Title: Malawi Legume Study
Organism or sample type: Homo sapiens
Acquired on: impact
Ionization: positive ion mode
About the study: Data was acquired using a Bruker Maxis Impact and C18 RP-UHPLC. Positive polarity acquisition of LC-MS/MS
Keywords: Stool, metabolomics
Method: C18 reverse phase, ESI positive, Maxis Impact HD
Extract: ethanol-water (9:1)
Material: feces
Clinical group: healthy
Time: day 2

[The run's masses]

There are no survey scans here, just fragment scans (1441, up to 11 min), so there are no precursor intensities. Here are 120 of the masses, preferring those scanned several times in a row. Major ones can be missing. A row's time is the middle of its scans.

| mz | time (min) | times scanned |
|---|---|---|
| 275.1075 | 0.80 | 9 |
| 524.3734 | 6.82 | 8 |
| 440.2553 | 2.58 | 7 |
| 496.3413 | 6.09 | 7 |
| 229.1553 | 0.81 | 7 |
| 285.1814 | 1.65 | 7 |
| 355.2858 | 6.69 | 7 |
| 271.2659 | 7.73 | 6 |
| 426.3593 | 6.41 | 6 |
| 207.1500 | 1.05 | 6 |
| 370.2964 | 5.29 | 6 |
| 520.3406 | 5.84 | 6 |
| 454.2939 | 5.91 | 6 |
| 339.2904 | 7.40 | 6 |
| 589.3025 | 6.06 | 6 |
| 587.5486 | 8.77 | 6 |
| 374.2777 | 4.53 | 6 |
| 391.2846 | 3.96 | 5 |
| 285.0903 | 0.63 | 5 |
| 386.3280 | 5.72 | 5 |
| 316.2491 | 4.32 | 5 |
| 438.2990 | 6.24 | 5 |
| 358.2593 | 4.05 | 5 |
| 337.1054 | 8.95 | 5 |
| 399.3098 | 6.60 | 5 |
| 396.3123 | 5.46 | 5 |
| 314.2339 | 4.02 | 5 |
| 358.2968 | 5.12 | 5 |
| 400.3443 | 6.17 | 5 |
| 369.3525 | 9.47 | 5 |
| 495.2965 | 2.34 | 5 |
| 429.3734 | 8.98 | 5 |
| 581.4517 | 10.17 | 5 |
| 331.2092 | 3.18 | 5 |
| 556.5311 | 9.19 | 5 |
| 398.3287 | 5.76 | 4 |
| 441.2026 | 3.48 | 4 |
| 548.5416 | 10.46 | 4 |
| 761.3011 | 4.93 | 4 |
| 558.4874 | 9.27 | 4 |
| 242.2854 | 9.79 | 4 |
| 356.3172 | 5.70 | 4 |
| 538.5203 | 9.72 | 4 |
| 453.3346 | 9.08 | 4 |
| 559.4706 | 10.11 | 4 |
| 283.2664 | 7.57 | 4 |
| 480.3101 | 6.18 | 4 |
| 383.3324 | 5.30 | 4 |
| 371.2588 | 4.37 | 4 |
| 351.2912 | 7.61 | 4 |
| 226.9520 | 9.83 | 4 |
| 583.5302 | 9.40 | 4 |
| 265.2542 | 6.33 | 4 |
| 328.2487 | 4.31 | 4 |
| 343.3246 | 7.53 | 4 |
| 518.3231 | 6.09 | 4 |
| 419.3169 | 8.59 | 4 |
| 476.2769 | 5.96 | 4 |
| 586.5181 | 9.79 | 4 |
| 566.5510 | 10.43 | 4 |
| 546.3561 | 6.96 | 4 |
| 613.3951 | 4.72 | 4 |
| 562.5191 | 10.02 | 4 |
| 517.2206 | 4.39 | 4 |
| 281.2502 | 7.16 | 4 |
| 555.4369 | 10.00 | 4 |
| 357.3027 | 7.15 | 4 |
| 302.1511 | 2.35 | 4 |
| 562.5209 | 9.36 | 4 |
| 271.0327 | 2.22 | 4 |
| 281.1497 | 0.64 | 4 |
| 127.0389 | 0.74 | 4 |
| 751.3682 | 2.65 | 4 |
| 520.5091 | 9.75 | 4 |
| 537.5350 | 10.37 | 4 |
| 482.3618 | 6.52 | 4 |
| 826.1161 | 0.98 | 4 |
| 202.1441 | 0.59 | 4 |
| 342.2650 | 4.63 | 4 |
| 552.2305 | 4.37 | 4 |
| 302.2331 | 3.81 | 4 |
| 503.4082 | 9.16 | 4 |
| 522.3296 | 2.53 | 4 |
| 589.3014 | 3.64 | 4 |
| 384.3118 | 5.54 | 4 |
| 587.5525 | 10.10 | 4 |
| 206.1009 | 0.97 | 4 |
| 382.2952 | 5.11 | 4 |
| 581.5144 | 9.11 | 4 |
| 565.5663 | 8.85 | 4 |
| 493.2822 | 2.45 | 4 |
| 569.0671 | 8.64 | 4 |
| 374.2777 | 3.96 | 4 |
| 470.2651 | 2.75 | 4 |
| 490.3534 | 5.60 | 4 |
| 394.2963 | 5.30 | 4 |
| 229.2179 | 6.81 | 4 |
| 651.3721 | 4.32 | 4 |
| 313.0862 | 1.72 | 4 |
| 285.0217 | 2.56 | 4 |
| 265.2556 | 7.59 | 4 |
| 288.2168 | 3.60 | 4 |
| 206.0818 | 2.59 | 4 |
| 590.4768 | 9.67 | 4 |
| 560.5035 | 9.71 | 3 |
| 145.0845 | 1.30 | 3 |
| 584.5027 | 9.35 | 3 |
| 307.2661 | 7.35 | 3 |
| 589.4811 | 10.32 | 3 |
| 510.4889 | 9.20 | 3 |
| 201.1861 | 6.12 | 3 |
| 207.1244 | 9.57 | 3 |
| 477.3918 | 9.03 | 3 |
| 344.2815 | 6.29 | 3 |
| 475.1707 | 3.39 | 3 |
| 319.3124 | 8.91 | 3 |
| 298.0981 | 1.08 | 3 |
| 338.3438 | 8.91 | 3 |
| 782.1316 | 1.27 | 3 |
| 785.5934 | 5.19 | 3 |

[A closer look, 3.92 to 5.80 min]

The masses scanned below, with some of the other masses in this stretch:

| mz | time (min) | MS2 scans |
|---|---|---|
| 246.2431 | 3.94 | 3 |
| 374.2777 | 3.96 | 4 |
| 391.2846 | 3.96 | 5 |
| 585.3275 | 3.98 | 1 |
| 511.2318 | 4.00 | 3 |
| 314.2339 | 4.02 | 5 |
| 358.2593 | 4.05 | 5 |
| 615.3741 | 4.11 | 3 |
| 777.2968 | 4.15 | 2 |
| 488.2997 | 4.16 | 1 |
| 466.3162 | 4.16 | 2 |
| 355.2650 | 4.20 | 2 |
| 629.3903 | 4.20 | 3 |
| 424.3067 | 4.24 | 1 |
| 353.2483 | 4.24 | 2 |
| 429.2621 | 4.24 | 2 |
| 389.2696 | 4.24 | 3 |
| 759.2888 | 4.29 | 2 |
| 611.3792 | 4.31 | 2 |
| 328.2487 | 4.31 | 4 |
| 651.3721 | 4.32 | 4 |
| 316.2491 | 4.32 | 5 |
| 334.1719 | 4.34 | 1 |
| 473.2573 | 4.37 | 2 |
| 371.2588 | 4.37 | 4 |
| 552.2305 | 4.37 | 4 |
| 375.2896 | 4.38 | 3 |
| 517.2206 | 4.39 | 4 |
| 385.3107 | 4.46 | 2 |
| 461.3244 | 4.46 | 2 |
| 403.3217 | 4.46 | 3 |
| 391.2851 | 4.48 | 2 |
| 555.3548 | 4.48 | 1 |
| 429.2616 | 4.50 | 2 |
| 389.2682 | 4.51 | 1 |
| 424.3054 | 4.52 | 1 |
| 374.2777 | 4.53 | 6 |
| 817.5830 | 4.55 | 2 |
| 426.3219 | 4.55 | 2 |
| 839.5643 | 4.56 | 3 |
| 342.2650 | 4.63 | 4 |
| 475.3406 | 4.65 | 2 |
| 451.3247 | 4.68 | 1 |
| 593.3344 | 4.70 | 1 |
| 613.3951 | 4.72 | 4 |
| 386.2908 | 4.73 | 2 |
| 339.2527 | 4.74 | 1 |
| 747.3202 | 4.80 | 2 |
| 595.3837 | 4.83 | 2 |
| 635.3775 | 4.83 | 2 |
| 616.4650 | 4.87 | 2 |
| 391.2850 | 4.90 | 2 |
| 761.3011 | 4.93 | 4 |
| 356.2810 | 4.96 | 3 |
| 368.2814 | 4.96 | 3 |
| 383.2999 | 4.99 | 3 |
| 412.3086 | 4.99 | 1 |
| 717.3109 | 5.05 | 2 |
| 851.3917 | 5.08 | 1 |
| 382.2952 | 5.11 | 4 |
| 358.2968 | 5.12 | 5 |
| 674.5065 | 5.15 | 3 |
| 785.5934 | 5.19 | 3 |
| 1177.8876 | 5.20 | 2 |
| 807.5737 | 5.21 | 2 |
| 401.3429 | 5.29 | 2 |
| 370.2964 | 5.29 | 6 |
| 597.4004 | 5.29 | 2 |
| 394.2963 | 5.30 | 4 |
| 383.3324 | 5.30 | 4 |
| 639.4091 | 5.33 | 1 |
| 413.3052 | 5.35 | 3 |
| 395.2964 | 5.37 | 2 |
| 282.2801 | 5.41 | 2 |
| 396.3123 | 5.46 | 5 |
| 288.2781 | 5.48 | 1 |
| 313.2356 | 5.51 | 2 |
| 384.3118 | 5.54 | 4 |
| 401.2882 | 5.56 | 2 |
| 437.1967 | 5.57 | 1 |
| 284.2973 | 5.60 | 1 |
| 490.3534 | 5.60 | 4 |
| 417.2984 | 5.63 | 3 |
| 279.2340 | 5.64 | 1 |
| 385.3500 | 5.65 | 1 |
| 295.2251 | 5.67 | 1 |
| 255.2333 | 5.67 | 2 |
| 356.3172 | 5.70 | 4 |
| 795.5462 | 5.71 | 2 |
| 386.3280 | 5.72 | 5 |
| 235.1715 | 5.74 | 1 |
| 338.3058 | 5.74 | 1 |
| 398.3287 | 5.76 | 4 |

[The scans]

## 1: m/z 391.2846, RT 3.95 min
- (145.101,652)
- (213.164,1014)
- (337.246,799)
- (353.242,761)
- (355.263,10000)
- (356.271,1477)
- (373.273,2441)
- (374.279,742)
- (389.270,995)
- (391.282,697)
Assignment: Composition C24H39O4+; not identified further. (p = 1.00) Likely class: Steroids and steroid derivatives.

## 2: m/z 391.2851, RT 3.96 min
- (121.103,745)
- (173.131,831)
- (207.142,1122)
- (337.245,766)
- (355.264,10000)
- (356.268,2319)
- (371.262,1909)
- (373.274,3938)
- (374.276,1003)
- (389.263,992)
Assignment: Assigned product ions: 373.274 C24H37O3+, 355.264 C24H35O2+. Composition C24H39O4+; not identified further. (p = 0.99) Likely class: Steroids and steroid derivatives.

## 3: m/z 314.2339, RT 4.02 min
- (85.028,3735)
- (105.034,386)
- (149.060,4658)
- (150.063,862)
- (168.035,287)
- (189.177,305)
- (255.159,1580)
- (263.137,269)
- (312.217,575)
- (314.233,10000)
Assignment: Composition C17H32NO4+; not identified further. (p = 0.99) Likely class: Fatty Acyls.

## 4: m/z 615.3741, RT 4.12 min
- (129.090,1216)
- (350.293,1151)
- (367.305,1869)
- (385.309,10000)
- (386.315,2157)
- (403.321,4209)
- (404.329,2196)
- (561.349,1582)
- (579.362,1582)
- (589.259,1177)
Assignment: Ion C32H55O11+, likely [M+H]+ of C32H54O11; structure open. (p = 0.92) Likely class: Steroids and steroid derivatives.

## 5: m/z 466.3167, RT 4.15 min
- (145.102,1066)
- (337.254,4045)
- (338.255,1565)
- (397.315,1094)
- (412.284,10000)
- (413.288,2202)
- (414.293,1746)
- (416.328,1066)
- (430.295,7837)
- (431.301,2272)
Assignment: Level 3: C26H43NO6 | [M+H]+ | glycocholic acid or isomer | CC(CCC(=O)NCC(=O)O)C1CCC2C3C(O)CC4CC(O)CCC4(C)C3CC(O)C12C. Compound class: Steroids and steroid derivatives.

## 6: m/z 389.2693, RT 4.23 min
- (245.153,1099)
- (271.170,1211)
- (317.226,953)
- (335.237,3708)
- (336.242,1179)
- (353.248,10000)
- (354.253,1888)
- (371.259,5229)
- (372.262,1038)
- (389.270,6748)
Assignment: Fragments: 371.259 C24H35O3+, 353.248 C24H33O2+. Composition C24H37O4+; not identified further. (p = 1.00) Likely class: Steroids and steroid derivatives.

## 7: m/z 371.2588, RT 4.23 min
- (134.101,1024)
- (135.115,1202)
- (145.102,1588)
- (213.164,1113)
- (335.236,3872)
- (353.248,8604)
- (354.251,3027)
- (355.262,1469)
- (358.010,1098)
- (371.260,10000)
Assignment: Composition C24H35O3+; not identified further. Possibly formed in the source. (p = 0.95)

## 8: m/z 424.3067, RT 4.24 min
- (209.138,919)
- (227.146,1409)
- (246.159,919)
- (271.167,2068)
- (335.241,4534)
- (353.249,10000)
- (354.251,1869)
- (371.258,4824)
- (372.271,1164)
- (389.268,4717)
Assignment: Losses from the precursor: H2O + NH3 to 389.268. Peaks explained: 389.268 C24H37O4+, 371.258 C24H35O3+, 353.249 C24H33O2+, 335.241 C24H31O+. [M+NH4]+ of C24H38O5; probably 7-Ketodeoxycholic acid, CC(CCC(=O)O)C1CCC2C3C(=O)CC4CC(O)CCC4(C)C3CC(O)C12C or a near isomer. (p = 0.79). Likely class: Steroids and steroid derivatives.
Chance of each structure for C24H38O5 [M+NH4]+: 7-Ketodeoxycholic acid, CC(CCC(=O)O)C1CCC2C3C(=O)CC4CC(O)CCC4(C)C3CC(O)C12C: 0.44 | none of these: 0.56

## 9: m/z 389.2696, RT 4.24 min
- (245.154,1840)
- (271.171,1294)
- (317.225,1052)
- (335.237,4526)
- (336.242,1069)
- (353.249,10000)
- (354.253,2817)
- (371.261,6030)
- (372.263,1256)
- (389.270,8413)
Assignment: Elutes with scan 8, and together they fit one molecule, C24H38O5, as [M+NH4]+ there and [M+H-H2O]+ here. That would make the ion C24H37O4+.

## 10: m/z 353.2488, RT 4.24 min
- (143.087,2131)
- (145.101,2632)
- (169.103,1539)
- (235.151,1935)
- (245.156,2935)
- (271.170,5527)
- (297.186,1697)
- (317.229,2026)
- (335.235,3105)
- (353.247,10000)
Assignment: Composition C24H33O2+; not identified further. (p = 1.00) Likely class: Steroids and steroid derivatives. Possibly formed in the source.

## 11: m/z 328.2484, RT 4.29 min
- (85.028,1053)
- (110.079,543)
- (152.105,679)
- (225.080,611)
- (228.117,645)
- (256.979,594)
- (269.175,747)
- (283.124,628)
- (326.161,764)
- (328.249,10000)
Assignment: Losses from the precursor: C3H9N to 269.175. Best ion formula, uncertain: C18H34NO4+. A better scan would help confirm this.

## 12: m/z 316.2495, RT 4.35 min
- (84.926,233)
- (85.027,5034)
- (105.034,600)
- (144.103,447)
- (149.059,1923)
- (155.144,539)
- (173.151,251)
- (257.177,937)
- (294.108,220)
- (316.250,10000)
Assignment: Composition C17H34NO4+; not identified further. (p = 1.00) Likely class: Fatty Acyls.

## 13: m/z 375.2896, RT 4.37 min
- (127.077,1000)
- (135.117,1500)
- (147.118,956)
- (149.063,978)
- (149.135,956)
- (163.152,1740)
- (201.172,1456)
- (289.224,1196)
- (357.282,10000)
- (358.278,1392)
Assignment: Composition C24H39O3+; not identified further. (p = 0.99) Likely class: Steroids and steroid derivatives.

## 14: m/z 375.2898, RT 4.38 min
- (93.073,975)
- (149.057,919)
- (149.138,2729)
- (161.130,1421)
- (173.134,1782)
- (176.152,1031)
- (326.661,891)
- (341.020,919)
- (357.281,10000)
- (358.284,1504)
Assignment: Assigned product ions: 357.281 C24H37O2+, 173.134 C13H17+. Composition C24H39O3+; not identified further. (p = 0.99).
Chance of each structure for C24H38O3 [M+H]+: CC(CCC(=O)O)C1CCC2C3CC(=O)C4CCCCC4(C)C3CCC12C: 0.06 | CC(CCC(=O)O)C1CCC2C3C(=O)CC4CCCCC4(C)C3CCC12C: 0.06 | none of these: 0.88

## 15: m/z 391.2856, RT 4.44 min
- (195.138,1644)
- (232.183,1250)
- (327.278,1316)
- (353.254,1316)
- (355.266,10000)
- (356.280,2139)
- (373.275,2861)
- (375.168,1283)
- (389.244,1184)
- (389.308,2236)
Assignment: Composition C24H39O4+; not identified further. (p = 0.92)

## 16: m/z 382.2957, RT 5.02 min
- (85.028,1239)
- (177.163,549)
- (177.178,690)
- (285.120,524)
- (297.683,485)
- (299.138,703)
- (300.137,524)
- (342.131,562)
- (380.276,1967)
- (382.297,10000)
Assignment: Level 3: CAR 15:2 | C22H39NO4 | [M+H]+. The chain is known only by its carbons and double bonds.

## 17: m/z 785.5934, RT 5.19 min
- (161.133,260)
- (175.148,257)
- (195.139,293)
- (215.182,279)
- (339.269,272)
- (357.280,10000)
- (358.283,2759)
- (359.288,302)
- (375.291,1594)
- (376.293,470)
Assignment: Fragment formulas: 375.291 C24H39O3+, 357.280 C24H37O2+. Composition C48H81O8+; not identified further. (p = 1.00) Likely class: Steroids and steroid derivatives.

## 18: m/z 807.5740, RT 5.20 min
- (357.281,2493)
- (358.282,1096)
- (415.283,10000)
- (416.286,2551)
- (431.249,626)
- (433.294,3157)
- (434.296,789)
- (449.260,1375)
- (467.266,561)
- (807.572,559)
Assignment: Composition C48H80NaO8+; not identified further. (p = 1.00) Likely class: Steroids and steroid derivatives.

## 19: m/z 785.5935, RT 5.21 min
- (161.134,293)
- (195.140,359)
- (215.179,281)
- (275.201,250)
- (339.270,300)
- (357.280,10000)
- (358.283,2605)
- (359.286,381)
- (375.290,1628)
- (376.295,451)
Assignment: Assigned product ions: 375.290 C24H39O3+, 357.280 C24H37O2+. Composition C48H81O8+; not identified further. (p = 1.00) Likely class: Steroids and steroid derivatives.

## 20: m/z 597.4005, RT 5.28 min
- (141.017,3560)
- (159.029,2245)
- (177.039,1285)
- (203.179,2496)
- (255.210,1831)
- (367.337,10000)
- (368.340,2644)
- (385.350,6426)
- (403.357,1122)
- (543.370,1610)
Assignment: Ion C33H57O9+, likely [M+H]+ of C33H56O9; structure open. (p = 0.91) Likely class: Steroids and steroid derivatives.

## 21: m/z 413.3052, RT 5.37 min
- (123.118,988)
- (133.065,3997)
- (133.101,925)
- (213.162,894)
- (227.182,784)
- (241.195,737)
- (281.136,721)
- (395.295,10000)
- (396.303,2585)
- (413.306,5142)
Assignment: Assigned product ions: 395.295 C27H39O2+, 227.182 C17H23+, 213.162 C16H21+, 133.101 C10H13+, 133.065 C9H9O+, 123.118 C9H15+. Composition C27H41O3+; not identified further. (p = 0.91)

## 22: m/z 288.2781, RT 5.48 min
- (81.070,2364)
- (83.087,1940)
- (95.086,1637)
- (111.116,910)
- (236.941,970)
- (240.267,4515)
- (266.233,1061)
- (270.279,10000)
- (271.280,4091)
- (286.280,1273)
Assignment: By mass alone: 83.087 C6H11+, 81.070 C6H9+.

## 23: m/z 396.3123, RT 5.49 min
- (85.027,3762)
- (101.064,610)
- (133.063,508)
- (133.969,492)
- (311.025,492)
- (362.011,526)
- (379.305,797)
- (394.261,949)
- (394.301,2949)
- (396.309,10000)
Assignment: Best ion formula, uncertain: C23H42NO4+.

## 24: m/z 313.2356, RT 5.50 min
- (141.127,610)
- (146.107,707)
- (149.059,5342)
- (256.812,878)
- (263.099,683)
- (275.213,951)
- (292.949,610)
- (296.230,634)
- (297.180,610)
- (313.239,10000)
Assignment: Best ion formula, uncertain: C18H33O4+. A better scan would help confirm this.

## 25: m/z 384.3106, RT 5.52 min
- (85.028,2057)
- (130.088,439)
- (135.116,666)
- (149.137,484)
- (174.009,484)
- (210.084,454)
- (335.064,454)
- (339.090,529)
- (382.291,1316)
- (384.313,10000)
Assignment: By mass alone: 130.088 C6H12NO2+.

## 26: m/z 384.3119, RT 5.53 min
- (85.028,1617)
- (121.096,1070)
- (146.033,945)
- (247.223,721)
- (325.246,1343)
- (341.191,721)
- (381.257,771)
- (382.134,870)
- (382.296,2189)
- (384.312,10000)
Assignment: By mass alone: 121.096 C4H13N2O2+.

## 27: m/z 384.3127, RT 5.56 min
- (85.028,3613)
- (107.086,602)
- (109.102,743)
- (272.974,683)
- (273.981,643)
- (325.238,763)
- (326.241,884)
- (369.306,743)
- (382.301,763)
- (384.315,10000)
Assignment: Level 3: CAR 15:1 | C22H41NO4 | [M+H]+.

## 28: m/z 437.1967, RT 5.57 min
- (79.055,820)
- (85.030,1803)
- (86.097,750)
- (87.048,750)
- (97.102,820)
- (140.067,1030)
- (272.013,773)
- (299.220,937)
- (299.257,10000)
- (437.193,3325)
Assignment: Best ion formula, uncertain: C24H30NaO6+. A better scan would help confirm this. Much of the strong signal is not assigned to this ion.

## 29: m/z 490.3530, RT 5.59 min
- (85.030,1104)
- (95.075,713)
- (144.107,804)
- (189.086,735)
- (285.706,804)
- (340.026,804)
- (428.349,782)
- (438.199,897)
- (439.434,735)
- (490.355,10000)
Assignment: Best ion formula, uncertain: C29H48NO5+. The call may need more than this one scan.

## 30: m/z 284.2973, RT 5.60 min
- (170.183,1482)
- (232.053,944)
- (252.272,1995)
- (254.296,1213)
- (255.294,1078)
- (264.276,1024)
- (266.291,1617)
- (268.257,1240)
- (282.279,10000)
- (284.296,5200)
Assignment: Losses from the precursor: CH4O to 252.272. Best ion formula, uncertain: C18H38NO+.

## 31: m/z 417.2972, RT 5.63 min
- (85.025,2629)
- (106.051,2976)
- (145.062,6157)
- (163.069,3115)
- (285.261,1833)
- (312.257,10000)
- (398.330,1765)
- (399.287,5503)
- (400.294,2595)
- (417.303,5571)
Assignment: Losses from the precursor: H2O to 399.287.

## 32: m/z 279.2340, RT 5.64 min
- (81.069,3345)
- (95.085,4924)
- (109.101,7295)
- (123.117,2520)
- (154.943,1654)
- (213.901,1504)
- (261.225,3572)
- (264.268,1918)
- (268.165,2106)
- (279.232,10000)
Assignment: Losses from the precursor: H2O to 261.225. Best ion formula, uncertain: C18H31O2+.

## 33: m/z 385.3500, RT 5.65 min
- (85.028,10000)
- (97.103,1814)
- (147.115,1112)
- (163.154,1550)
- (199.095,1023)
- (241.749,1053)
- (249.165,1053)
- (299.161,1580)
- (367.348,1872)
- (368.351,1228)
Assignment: Best ion formula, uncertain: C27H45O+. A better scan would help confirm this.

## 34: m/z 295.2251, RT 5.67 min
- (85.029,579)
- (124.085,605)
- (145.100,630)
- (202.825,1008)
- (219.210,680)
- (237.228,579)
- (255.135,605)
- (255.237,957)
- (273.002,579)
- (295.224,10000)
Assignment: Best ion formula, uncertain: C18H31O3+. A better scan would help confirm this.

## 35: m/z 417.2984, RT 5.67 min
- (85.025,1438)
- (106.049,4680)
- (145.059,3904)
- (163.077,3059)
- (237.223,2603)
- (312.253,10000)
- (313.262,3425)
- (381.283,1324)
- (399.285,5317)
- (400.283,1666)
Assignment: Ion C21H41N2O6+, likely [M+H]+ of C21H40N2O6; structure open. (p = 0.92). Likely class: Carboxylic acids and derivatives.
Chance of each structure for C21H40N2O6 [M+H]+: CCCCCCCCCCCCCC(O)CC(=O)NCC(=O)NC(CO)C(=O)O (in silico): 0.20 | CC(C)CCCCCCCCCCC(O)CC(=O)NCC(=O)NC(CO)C(=O)O (in silico): 0.04 | none of these: 0.76

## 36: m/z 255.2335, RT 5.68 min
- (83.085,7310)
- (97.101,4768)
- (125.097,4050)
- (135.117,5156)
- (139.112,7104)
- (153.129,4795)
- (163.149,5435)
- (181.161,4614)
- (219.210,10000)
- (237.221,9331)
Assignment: Composition C16H31O2+; not identified further. (p = 1.00)

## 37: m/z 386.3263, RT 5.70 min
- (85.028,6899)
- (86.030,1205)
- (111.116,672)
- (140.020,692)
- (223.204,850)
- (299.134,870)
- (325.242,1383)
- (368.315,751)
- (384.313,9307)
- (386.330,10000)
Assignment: Best ion formula, uncertain: C22H44NO4+.

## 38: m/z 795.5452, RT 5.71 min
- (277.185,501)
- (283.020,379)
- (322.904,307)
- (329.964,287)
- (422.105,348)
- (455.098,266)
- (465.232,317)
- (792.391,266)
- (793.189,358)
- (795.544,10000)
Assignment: Best ion formula, uncertain: C39H80NaO14+. This ion alone may not settle the call.

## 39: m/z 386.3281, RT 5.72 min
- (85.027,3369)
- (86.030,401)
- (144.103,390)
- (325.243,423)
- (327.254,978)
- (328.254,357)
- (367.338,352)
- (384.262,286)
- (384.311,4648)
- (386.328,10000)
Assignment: Peaks explained: 327.254 C19H35O4+, 144.103 C7H14NO2+, 85.027 C4H5O2+. acylcarnitine; CAR 15:0; C22H43NO4; [M+H]+.

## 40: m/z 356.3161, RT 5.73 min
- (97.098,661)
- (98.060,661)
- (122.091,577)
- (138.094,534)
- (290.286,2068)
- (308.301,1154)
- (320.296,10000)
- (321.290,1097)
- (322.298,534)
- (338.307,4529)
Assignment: Losses from the precursor: H2O to 338.307, 2 H2O to 320.296. Ion C21H42NO3+, likely [M+H]+ of C21H41NO3; structure open. (p = 0.77)

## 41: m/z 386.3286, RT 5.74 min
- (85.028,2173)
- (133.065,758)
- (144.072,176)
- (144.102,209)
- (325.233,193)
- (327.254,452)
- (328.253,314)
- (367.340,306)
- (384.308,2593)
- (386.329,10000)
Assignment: Assigned product ions: 327.254 C19H35O4+, 133.065 C9H9O+, 85.028 C4H5O2+. acylcarnitine; CAR 15:0; C22H43NO4; [M+H]+.

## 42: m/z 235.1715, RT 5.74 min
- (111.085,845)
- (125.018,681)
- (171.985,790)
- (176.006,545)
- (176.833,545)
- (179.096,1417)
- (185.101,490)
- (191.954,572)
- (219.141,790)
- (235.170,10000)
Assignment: Best ion formula, uncertain: C15H23O2+. A better scan would help confirm this.

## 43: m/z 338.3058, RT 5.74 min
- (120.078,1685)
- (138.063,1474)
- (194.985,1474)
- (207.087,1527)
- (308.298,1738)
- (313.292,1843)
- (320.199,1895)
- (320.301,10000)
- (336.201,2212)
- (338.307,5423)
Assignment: Best ion formula, uncertain: C21H40NO2+. A better scan would help confirm this.

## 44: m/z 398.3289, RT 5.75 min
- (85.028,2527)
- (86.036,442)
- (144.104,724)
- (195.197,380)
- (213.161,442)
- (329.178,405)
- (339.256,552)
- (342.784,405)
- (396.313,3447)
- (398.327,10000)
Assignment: acylcarnitine; CAR 16:1; C23H43NO4; [M+H]+. Double-bond position and branching are not determined.

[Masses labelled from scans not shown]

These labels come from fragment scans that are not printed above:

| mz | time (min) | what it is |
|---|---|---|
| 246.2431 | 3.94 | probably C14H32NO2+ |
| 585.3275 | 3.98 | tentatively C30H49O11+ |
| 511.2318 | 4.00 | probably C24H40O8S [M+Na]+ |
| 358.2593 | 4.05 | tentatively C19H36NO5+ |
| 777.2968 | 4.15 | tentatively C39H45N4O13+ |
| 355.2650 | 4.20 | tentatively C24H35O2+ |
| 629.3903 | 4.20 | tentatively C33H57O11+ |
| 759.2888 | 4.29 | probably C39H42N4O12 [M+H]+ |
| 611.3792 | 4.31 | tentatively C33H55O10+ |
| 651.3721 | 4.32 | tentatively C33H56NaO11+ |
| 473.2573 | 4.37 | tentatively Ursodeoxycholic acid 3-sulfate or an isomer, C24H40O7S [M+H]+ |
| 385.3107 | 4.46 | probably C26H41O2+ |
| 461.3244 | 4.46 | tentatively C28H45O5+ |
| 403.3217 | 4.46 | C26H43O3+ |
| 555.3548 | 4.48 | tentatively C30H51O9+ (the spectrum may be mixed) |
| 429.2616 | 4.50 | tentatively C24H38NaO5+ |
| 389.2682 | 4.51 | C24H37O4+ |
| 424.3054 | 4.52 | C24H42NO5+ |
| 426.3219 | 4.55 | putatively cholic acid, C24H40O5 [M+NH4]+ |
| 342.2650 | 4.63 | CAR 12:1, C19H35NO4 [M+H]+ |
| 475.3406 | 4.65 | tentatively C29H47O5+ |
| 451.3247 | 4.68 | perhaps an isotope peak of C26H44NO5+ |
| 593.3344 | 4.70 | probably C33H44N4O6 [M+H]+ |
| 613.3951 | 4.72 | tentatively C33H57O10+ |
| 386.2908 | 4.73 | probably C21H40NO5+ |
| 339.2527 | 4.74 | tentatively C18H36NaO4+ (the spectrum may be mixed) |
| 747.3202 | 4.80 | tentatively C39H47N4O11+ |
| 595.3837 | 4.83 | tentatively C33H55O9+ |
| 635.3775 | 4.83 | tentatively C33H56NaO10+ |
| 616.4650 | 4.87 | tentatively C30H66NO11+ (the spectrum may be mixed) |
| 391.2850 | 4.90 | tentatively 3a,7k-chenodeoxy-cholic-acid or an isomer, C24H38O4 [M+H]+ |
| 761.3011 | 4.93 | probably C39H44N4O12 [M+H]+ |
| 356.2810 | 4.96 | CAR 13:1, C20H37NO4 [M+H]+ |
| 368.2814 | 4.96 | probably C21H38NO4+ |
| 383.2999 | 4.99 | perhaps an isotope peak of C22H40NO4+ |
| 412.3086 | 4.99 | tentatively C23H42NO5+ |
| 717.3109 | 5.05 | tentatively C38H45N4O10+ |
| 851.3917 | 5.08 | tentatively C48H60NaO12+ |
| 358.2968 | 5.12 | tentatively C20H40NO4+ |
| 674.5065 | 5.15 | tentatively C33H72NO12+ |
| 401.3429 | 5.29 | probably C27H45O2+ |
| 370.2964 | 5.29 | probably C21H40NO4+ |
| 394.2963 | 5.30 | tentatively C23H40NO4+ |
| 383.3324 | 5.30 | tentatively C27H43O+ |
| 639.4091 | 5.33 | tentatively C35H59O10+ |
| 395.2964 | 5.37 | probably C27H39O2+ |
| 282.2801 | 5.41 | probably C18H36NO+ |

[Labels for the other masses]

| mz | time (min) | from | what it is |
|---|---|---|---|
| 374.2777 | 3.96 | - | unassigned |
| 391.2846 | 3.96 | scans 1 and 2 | C24H39O4+ |
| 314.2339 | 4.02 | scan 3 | C17H32NO4+ |
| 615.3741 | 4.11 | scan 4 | probably C32H54O11 [M+H]+ |
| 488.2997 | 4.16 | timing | probably [M+Na]+ of the molecule that gives 466.3162 (tentatively glycocholic acid or an isomer) |
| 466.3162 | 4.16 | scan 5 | tentatively glycocholic acid or an isomer, C26H43NO6 [M+H]+ |
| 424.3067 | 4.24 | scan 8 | likely 7-Ketodeoxycholic acid or an isomer, C24H38O5 [M+NH4]+ |
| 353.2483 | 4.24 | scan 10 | C24H33O2+ |
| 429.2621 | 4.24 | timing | probably [M+Na]+ of the molecule that gives 424.3067 (likely 7-Ketodeoxycholic acid or an isomer) |
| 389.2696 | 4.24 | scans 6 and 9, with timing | probably [M+H-H2O]+ of the molecule that gives 424.3067 (likely 7-Ketodeoxycholic acid or an isomer) |
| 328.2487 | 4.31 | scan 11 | tentatively C18H34NO4+ |
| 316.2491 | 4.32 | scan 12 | C17H34NO4+ |
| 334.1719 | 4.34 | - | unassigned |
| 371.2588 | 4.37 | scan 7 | C24H35O3+ |
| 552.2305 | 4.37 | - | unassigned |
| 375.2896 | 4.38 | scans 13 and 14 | C24H39O3+ |
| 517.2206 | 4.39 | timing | probably [M+2Na-H]+ of the molecule that gives 473.2573 (tentatively Ursodeoxycholic acid 3-sulfate or an isomer) |
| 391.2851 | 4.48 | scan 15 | C24H39O4+ |
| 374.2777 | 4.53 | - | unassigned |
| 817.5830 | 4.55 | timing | probably [2M+H]+ of the molecule that gives 426.3219 (putatively cholic acid) |
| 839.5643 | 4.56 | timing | probably [2M+Na]+ of the molecule that gives 426.3219 (putatively cholic acid) |
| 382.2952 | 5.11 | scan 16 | CAR 15:2, C22H39NO4 [M+H]+ |
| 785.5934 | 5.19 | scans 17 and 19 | C48H81O8+ |
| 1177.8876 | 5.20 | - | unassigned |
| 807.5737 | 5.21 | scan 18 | C48H80NaO8+ |
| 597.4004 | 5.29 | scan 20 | probably C33H56O9 [M+H]+ |
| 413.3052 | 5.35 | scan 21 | C27H41O3+ |
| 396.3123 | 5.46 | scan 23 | tentatively C23H42NO4+ |
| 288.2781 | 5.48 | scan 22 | unassigned |
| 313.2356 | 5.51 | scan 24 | tentatively C18H33O4+ |
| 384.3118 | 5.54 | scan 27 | CAR 15:1, C22H41NO4 [M+H]+ |
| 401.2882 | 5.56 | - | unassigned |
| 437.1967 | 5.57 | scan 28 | tentatively C24H30NaO6+ (the spectrum may be mixed) |
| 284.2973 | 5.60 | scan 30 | tentatively C18H38NO+ |
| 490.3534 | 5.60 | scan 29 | tentatively C29H48NO5+ |
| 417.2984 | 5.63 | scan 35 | probably C21H40N2O6 [M+H]+ |
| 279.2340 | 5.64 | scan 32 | tentatively C18H31O2+ |
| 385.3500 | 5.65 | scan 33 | tentatively C27H45O+ |
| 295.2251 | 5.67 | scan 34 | tentatively C18H31O3+ |
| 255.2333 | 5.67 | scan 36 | C16H31O2+ |
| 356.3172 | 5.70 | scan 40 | probably C21H41NO3 [M+H]+ |
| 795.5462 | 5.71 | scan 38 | tentatively C39H80NaO14+ |
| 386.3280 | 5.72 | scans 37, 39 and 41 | CAR 15:0, C22H43NO4 [M+H]+ |
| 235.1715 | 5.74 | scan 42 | tentatively C15H23O2+ |
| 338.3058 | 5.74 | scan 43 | tentatively C21H40NO2+ |
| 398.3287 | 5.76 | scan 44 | CAR 16:1, C23H43NO4 [M+H]+ |

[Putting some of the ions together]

- At 4.16 min, 2 masses probably come from one molecule, tentatively glycocholic acid or an isomer (C26H43NO6): 466.3162 [M+H]+ and 488.2997 [M+Na]+.
- At 4.24 min, 3 masses probably come from one molecule, likely 7-Ketodeoxycholic acid or an isomer (C24H38O5): 424.3067 [M+NH4]+, 429.2621 [M+Na]+ and 389.2696 [M+H-H2O]+.
- At 4.37 min, 2 masses probably come from one molecule, tentatively Ursodeoxycholic acid 3-sulfate or an isomer (C24H40O7S): 473.2573 [M+H]+ and 517.2206 [M+2Na-H]+.
- At 4.55 min, 3 masses probably come from one molecule, putatively cholic acid (C24H40O5): 426.3219 [M+NH4]+, 817.5830 [2M+H]+ and 839.5643 [2M+Na]+.